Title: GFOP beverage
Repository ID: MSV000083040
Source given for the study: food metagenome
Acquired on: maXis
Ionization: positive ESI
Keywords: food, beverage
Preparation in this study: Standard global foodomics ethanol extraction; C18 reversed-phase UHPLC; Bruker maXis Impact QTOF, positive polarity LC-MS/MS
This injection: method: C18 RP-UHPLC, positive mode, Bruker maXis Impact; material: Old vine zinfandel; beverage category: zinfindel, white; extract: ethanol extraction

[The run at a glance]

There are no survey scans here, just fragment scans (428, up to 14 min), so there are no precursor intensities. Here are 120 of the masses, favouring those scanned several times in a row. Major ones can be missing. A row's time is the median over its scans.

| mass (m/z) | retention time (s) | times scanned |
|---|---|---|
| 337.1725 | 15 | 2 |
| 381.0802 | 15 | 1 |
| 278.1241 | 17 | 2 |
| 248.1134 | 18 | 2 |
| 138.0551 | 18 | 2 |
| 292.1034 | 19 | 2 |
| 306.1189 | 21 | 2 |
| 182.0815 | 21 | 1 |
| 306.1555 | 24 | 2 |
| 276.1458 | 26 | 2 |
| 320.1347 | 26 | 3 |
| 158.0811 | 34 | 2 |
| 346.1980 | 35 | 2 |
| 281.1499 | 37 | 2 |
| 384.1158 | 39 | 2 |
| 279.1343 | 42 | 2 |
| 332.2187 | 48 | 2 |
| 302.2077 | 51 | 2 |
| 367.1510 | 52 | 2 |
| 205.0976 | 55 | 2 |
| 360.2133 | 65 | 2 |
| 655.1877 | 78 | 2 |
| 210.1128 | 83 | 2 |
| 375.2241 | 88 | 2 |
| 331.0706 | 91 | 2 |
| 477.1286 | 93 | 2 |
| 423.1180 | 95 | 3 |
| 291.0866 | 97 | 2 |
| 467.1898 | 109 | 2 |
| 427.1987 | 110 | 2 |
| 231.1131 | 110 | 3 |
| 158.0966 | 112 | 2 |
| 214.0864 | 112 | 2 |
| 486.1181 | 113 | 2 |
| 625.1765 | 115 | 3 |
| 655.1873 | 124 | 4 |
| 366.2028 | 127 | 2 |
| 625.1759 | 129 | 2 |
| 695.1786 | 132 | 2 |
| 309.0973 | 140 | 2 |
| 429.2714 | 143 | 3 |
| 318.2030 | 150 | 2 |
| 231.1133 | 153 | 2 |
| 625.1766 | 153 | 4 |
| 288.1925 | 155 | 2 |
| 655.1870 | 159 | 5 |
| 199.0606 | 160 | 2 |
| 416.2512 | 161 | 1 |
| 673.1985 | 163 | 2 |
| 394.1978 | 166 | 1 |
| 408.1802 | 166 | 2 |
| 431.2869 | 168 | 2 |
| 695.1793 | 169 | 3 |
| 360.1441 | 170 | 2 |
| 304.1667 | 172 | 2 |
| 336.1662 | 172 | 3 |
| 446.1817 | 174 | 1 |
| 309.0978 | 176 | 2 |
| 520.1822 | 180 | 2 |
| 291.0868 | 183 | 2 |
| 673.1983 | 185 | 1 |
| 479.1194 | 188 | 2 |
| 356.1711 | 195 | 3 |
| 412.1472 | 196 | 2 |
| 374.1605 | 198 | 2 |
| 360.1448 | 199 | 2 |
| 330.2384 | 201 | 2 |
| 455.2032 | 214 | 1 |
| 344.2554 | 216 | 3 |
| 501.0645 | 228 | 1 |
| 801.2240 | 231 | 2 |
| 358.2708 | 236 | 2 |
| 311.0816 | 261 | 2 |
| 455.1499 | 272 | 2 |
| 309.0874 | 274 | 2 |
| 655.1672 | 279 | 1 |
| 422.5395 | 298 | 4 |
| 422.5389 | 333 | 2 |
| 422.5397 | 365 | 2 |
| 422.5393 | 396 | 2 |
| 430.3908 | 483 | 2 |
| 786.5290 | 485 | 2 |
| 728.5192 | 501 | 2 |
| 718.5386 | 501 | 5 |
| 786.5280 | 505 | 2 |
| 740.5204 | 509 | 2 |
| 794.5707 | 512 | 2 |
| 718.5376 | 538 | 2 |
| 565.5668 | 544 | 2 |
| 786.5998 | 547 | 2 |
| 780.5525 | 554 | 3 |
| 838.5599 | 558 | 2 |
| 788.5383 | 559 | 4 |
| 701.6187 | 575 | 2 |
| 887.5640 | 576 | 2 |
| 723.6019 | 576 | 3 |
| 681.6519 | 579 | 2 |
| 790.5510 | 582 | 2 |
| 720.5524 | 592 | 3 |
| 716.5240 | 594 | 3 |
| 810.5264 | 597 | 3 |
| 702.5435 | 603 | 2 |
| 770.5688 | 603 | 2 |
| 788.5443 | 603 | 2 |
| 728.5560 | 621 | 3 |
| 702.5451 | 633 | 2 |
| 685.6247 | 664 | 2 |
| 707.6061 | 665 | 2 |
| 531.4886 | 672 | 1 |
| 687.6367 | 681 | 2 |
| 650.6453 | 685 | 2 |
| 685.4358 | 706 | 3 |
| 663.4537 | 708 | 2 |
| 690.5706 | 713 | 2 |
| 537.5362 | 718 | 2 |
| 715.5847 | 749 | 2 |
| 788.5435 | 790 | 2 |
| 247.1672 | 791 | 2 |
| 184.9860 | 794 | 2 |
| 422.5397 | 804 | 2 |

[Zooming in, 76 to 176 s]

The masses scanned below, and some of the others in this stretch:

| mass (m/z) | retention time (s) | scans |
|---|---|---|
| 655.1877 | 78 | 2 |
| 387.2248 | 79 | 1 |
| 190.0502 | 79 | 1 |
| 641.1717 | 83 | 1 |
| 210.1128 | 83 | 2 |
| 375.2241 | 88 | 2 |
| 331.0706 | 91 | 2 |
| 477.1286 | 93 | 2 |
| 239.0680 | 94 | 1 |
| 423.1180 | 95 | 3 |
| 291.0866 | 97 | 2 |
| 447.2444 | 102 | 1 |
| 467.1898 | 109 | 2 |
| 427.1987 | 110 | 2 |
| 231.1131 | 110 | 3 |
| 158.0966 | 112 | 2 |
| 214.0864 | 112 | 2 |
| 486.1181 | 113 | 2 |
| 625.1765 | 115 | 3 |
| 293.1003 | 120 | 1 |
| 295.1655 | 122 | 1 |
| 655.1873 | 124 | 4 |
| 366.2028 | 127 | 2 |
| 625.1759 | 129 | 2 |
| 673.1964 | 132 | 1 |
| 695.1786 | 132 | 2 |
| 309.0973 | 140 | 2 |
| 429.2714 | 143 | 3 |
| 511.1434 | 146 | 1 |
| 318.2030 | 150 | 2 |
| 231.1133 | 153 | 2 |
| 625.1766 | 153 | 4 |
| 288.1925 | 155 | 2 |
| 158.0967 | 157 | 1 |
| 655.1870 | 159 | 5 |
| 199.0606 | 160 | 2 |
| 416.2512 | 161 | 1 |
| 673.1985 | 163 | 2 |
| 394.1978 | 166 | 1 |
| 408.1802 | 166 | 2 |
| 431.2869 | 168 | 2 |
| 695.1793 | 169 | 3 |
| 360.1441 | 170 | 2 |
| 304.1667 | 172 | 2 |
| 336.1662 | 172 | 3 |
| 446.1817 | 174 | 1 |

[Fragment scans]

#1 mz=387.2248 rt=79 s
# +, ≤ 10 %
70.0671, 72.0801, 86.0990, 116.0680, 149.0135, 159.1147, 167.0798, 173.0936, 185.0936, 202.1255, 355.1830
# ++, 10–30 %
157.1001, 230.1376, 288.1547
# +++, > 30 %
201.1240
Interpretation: Best ion formula, uncertain: C17H31N4O6+. Confidence 0.67.
Ranked candidates for C17H30N4O6 [M+H]+:
  0.16 Avaroferrin, O=C1CCC(=O)N(O)CCCCCNC(=O)CCC(=O)N(O)CCCCN1
  0.04 CC(=O)CN1CCN(CC(=O)O)CCN(CC=O)CCN(CC(=O)O)CC1
  0.04 CC(=O)CN1CCN(CC=O)CCN(CC(=O)O)CCN(CC(=O)O)CC1
  0.76 none of these
Annotated peaks:
  m/z 72.0801 C4H10N+
  m/z 201.1240 C9H17N2O3+
  m/z 288.1547 C12H22N3O5+ (loss of C5H9NO)

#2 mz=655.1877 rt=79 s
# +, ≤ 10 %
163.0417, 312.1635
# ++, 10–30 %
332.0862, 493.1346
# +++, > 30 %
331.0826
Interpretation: Ion formula C29H35O17+; adduct and structure open. Confidence 0.99.
Annotated peaks:
  m/z 331.0826 C17H15O7+
  m/z 493.1346 C23H25O12+

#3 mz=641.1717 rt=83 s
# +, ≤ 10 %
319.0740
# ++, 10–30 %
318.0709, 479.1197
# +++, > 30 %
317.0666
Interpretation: Ion formula C28H33O17+; adduct and structure open. Confidence 1.00. Class: Flavonoids.
Annotated peaks:
  m/z 317.0666 C16H13O7+
  m/z 479.1197 C22H23O12+

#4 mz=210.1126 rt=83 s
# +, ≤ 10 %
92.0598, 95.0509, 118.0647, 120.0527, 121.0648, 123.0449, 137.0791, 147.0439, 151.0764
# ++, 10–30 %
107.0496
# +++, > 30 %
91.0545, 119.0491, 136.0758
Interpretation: [M+H]+ of C11H15NO3: Tyrosine ethyl ester, CCOC(=O)C(N)Cc1ccc(O)cc1. Confidence 0.93. Class: Carboxylic acids and derivatives.
Ranked candidates for C11H15NO3 [M+H]+:
  0.93 Tyrosine ethyl ester, CCOC(=O)C(N)Cc1ccc(O)cc1
  0.07 none of these
Annotated peaks:
  m/z 91.0545 C7H7+ benzyl/tropylium
  m/z 107.0496 C7H7O+ hydroxybenzyl
  m/z 118.0647 C8H8N+ (loss of C3H8O3)
  m/z 119.0491 C8H7O+ (loss of C3H9NO2)
  m/z 121.0648 C8H9O+ (loss of C3H7NO2)
  m/z 123.0449 C7H7O2+ (loss of C4H9NO)
  m/z 136.0758 C8H10NO+ tyrosine immonium
  m/z 147.0439 C9H7O2+

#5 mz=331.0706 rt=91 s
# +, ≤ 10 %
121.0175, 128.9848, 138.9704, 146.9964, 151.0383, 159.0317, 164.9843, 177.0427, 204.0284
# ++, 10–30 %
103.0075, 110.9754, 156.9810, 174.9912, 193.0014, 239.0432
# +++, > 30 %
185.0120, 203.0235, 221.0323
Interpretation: Reads as metal adduct ion. Confidence 0.60.

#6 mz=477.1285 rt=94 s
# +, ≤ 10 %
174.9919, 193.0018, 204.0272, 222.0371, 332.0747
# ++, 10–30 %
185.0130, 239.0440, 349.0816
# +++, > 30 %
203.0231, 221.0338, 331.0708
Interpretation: Reads as metal adduct ion. Confidence 0.73.

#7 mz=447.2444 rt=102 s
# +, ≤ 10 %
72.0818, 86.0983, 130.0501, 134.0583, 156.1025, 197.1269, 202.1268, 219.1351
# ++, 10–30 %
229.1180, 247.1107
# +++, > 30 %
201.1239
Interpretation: Tentatively Asp-Leu-Leu-Ser, CC(C)CC(NC(=O)C(N)CC(=O)O)C(=O)NC(CC(C)C)C(=O)NC(CO)C(=O)O or a related isomer (C19H34N4O8, [M+H]+). Confidence 0.52. Class: Polypeptides.
Annotated peaks:
  m/z 72.0818 C4H10N+
  m/z 156.1025 C8H14NO2+
  m/z 201.1239 C9H17N2O3+
  m/z 219.1351 C9H19N2O4+
  m/z 229.1180 C10H17N2O4+

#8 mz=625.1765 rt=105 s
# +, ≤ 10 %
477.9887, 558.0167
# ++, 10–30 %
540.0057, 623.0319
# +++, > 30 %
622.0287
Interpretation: Ion formula C28H33O16+; adduct and structure open. Much of the strong signal is not assigned to this ion.

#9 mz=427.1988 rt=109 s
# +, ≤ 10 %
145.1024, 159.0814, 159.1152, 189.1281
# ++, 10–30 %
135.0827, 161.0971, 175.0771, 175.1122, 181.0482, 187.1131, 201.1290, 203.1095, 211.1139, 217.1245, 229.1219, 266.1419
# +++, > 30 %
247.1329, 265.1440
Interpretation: Unassigned.

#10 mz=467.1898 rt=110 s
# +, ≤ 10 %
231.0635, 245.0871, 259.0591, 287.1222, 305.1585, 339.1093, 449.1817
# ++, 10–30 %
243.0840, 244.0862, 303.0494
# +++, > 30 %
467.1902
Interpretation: Ranked ion formulas (unconfirmed): C22H28N4NaO6+ 0.08.

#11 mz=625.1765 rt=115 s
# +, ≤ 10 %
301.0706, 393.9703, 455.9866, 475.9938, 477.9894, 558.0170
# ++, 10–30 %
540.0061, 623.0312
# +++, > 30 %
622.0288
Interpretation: Ion formula C28H33O16+; adduct and structure open. Much of the strong signal is not assigned to this ion.

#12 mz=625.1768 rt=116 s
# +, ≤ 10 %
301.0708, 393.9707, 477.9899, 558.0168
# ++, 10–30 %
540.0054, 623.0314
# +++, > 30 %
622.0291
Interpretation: Ion formula C28H33O16+; adduct and structure open. Much of the strong signal is not assigned to this ion.

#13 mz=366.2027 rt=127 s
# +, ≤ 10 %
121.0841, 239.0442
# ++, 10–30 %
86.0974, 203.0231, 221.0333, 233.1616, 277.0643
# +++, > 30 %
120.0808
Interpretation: Best ion formula, uncertain: C18H28N3O5+. The call may need more than this one scan. Confidence 0.72.
Ranked candidates for C18H27N3O5 [M+H]+:
  0.20 Leu-Ser-Phe, CC(C)CC(N)C(=O)NC(CO)C(=O)NC(Cc1ccccc1)C(=O)O
  0.06 Ile-Ser-Phe, CCC(C)C(N)C(=O)NC(CO)C(=O)NC(Cc1ccccc1)C(=O)O
  0.74 none of these
Annotated peaks:
  m/z 86.0974 C5H12N+
  m/z 120.0808 C8H10N+

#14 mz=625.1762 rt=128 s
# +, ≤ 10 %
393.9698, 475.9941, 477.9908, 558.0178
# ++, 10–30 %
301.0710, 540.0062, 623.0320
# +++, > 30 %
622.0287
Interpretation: Ion formula C28H33O16+; adduct and structure open. Much of the strong signal is not assigned to this ion.

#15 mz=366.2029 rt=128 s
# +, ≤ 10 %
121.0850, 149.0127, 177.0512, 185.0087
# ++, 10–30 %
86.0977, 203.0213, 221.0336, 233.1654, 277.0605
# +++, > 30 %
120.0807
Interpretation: Best ion formula, uncertain: C18H28N3O5+. The call may need more than this one scan. Confidence 0.73.
Ranked candidates for C18H27N3O5 [M+H]+:
  0.20 Leu-Ser-Phe, CC(C)CC(N)C(=O)NC(CO)C(=O)NC(Cc1ccccc1)C(=O)O
  0.06 Ile-Ser-Phe, CCC(C)C(N)C(=O)NC(CO)C(=O)NC(Cc1ccccc1)C(=O)O
  0.74 none of these
Annotated peaks:
  m/z 120.0807 C8H10N+
  m/z 177.0512 C5H9N2O5+
  m/z 233.1654 C14H21N2O+

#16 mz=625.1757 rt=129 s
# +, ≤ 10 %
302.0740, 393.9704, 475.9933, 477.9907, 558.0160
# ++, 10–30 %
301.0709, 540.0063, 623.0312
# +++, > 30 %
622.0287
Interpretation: Ion formula C28H33O16+; adduct and structure open. Much of the strong signal is not assigned to this ion.

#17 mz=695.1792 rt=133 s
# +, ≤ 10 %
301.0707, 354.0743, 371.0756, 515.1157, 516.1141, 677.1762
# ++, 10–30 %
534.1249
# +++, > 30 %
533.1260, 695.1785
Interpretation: Neutral losses: C6H10O5 to 533.1260, C6H12O6 to 515.1157. Ranked ion formulas (unconfirmed): C26H35N2O20+ 0.29.

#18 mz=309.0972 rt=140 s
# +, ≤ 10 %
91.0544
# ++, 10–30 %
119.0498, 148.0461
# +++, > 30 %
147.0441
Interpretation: Tentatively O=C(C=Cc1ccc(O)cc1)OC1C(O)OC(CO)C(O)C1O or a related isomer (C15H18O8, [M+H-H2O]+). Confidence 0.51. Class: Cinnamic acids and derivatives.
Annotated peaks:
  m/z 119.0498 C8H7O+
  m/z 147.0441 C9H7O2+

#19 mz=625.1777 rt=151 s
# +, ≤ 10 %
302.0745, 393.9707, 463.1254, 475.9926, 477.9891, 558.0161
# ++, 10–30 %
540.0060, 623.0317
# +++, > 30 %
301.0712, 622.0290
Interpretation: Best ion formula, uncertain: C28H33O16+. Much of the strong signal is not assigned to this ion.

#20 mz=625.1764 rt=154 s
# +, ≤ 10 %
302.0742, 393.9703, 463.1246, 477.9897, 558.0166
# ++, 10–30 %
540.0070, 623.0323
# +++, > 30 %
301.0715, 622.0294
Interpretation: Ion formula C28H33O16+; adduct and structure open. Much of the strong signal is not assigned to this ion.

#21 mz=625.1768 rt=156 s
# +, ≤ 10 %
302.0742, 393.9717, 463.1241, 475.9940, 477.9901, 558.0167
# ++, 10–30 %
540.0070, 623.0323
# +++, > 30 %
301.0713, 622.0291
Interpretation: Ion formula C28H33O16+; adduct and structure open. Much of the strong signal is not assigned to this ion.

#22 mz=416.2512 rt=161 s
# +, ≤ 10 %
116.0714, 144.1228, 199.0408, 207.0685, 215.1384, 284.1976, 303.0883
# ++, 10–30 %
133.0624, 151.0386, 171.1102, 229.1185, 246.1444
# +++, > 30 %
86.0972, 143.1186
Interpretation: C18H34N5O6+; most likely C18H33N5O6 as [M+H]+. No structure assigned. Confidence 0.90.
Annotated peaks:
  m/z 86.0972 C5H12N+
  m/z 116.0714 C5H10NO2+
  m/z 143.1186 C7H15N2O+
  m/z 151.0386 C8H7O3+
  m/z 215.1384 C10H19N2O3+
  m/z 229.1185 C10H17N2O4+
  m/z 246.1444 C10H20N3O4+
  m/z 284.1976 C14H26N3O3+

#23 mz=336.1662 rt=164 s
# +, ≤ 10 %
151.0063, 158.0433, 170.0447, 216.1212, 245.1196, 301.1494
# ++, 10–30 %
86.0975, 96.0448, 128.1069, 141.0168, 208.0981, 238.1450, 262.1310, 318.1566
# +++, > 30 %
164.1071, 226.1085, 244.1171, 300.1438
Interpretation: C14H26NO8+; most likely C14H25NO8 as [M+H]+. No structure assigned. Confidence 0.96.
Annotated peaks:
  m/z 86.0975 C5H12N+
  m/z 96.0448 C5H6NO+
  m/z 128.1069 C7H14NO+
  m/z 164.1071 C10H14NO+
  m/z 170.0447 C7H8NO4+
  m/z 208.0981 C11H14NO3+
  m/z 226.1085 C11H16NO4+
  m/z 238.1450 C13H20NO3+
  m/z 300.1438 C14H22NO6+ (loss of 2 H2O)

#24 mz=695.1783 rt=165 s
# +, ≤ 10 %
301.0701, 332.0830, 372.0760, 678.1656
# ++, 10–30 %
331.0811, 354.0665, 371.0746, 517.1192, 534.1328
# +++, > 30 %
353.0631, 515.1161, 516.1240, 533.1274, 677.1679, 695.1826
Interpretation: Best ion formula, uncertain: C29H36NaO18+. Confidence 0.60.
Annotated peaks:
  m/z 301.0701 C16H13O6+
  m/z 331.0811 C17H15O7+
  m/z 353.0631 C17H14NaO7+
  m/z 371.0746 C17H16NaO8+
  m/z 515.1161 C23H24NaO12+
  m/z 516.1240 C23H25NaO12+•
  m/z 533.1274 C23H26NaO13+
  m/z 677.1679 C29H34NaO17+ (loss of H2O)
  m/z 695.1826 C29H36NaO18+ (precursor)

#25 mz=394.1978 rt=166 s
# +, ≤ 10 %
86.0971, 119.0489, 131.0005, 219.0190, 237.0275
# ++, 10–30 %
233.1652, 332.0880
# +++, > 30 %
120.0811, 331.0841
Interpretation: C19H28N3O6+; most likely C19H27N3O6 as [M+H]+. No structure assigned. Confidence 0.92.
Ranked candidates for C19H27N3O6 [M+H]+:
  0.18 Leu-Phe-Asp, CC(C)CC(N)C(=O)NC(Cc1ccccc1)C(=O)NC(CC(=O)O)C(=O)O
  0.05 Ile-Phe-Asp, CCC(C)C(N)C(=O)NC(Cc1ccccc1)C(=O)NC(CC(=O)O)C(=O)O
  0.77 none of these
Annotated peaks:
  m/z 86.0971 C5H12N+
  m/z 119.0489 C8H7O+
  m/z 120.0811 C8H10N+
  m/z 233.1652 C14H21N2O+

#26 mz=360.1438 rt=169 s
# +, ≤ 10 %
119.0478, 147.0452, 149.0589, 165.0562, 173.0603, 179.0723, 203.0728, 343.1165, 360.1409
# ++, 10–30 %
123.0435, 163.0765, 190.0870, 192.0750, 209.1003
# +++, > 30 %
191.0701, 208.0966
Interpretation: C19H22NO6+; most likely C19H21NO6 as [M+H]+. No structure assigned. Confidence 0.97. Class: Flavonoids.
Ranked candidates for C19H21NO6 [M+H]+:
  0.12 Oc1ccc(C2Oc3cc(O)c(C4CCCN4)c(O)c3CC2O)cc1O (in silico)
  0.03 Oc1ccc(C2Oc3c(c(O)cc(O)c3C3CCCN3)CC2O)cc1O (in silico)
  0.85 none of these
Annotated peaks:
  m/z 123.0435 C7H7O2+
  m/z 147.0452 C9H7O2+
  m/z 163.0765 C10H11O2+
  m/z 173.0603 C11H9O2+
  m/z 190.0870 C11H12NO2+
  m/z 191.0701 C11H11O3+
  m/z 208.0966 C11H14NO3+
  m/z 360.1409 C19H22NO6+ (precursor)

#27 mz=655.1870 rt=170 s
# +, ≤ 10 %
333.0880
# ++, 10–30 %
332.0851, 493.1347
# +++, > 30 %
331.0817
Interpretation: Ion formula C29H35O17+; adduct and structure open. Confidence 0.99.
Annotated peaks:
  m/z 331.0817 C17H15O7+
  m/z 493.1347 C23H25O12+

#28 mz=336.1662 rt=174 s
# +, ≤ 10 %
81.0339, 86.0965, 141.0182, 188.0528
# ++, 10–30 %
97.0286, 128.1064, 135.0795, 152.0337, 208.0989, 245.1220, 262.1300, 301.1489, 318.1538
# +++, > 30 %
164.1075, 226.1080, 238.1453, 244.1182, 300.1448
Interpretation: C14H26NO8+; most likely C14H25NO8 as [M+H]+. No structure assigned. Confidence 0.97.
Annotated peaks:
  m/z 81.0339 C5H5O+
  m/z 86.0965 C5H12N+
  m/z 97.0286 C5H5O2+
  m/z 128.1064 C7H14NO+
  m/z 141.0182 C6H5O4+
  m/z 152.0337 C7H6NO3+
  m/z 164.1075 C10H14NO+
  m/z 226.1080 C11H16NO4+
  m/z 244.1182 C11H18NO5+ (loss of C3H8O3)
  m/z 262.1300 C11H20NO6+ (loss of C3H6O2)
  m/z 300.1448 C14H22NO6+ (loss of 2 H2O)
  m/z 318.1538 C14H24NO7+ (loss of H2O)

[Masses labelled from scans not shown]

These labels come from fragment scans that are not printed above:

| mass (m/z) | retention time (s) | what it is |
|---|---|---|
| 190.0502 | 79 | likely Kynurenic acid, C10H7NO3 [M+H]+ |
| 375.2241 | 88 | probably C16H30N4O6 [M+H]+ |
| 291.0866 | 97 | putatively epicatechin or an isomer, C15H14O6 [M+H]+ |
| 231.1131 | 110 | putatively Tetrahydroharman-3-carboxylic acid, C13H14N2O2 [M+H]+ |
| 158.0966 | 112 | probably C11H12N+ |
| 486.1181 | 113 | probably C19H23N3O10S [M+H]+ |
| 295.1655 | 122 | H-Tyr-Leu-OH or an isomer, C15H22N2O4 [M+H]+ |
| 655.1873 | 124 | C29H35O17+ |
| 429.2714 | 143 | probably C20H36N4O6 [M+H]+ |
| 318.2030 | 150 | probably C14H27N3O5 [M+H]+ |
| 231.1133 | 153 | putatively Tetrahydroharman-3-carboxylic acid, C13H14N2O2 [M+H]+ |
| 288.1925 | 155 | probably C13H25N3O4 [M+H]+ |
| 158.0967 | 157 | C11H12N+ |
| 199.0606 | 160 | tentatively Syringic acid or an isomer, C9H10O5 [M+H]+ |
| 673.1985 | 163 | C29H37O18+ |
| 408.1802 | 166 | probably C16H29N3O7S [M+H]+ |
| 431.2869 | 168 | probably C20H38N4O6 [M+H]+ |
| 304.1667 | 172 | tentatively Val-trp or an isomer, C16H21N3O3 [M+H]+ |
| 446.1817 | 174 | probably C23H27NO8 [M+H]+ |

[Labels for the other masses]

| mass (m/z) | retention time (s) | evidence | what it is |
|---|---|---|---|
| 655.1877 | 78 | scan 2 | C29H35O17+ |
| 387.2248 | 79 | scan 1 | tentatively C17H31N4O6+ |
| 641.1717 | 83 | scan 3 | C28H33O17+ |
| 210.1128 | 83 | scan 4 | Tyrosine ethyl ester, C11H15NO3 [M+H]+ |
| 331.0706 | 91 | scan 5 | probably a metal adduct ion |
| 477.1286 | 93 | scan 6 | probably a metal adduct ion |
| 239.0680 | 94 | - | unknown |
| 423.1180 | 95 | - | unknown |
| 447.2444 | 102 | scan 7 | tentatively Asp-Leu-Leu-Ser or an isomer, C19H34N4O8 [M+H]+ |
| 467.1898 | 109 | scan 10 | unknown |
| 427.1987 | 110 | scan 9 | unknown |
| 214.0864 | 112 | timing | probably [M+H-NH3]+ of the molecule that gives 231.1131 (putatively Tetrahydroharman-3-carboxylic acid) |
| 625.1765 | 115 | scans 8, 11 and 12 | probably C28H33O16+ (the spectrum may be mixed) |
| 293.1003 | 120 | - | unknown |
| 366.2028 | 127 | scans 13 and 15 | tentatively C18H28N3O5+ |
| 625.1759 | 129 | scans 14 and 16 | probably C28H33O16+ (the spectrum may be mixed) |
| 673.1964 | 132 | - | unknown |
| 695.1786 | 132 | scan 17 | unknown |
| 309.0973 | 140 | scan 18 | tentatively O=C(C=Cc1ccc(O)cc1)OC1C(O)OC(CO)C(O)C1O or an isomer, C15H18O8 [M+H-H2O]+ |
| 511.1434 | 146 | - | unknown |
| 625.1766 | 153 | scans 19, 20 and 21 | tentatively C28H33O16+ (the spectrum may be mixed) |
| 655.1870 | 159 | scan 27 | C29H35O17+ |
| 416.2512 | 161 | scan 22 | probably C18H33N5O6 [M+H]+ |
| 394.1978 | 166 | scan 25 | probably C19H27N3O6 [M+H]+ |
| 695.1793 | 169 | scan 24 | tentatively C29H36NaO18+ |
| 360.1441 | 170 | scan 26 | probably C19H21NO6 [M+H]+ |
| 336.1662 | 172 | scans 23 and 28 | probably C14H25NO8 [M+H]+ |

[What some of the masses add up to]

- At 110 s, 2 masses probably come from one molecule, putatively Tetrahydroharman-3-carboxylic acid (C13H14N2O2): 231.1131 [M+H]+ and 214.0864 [M+H-NH3]+.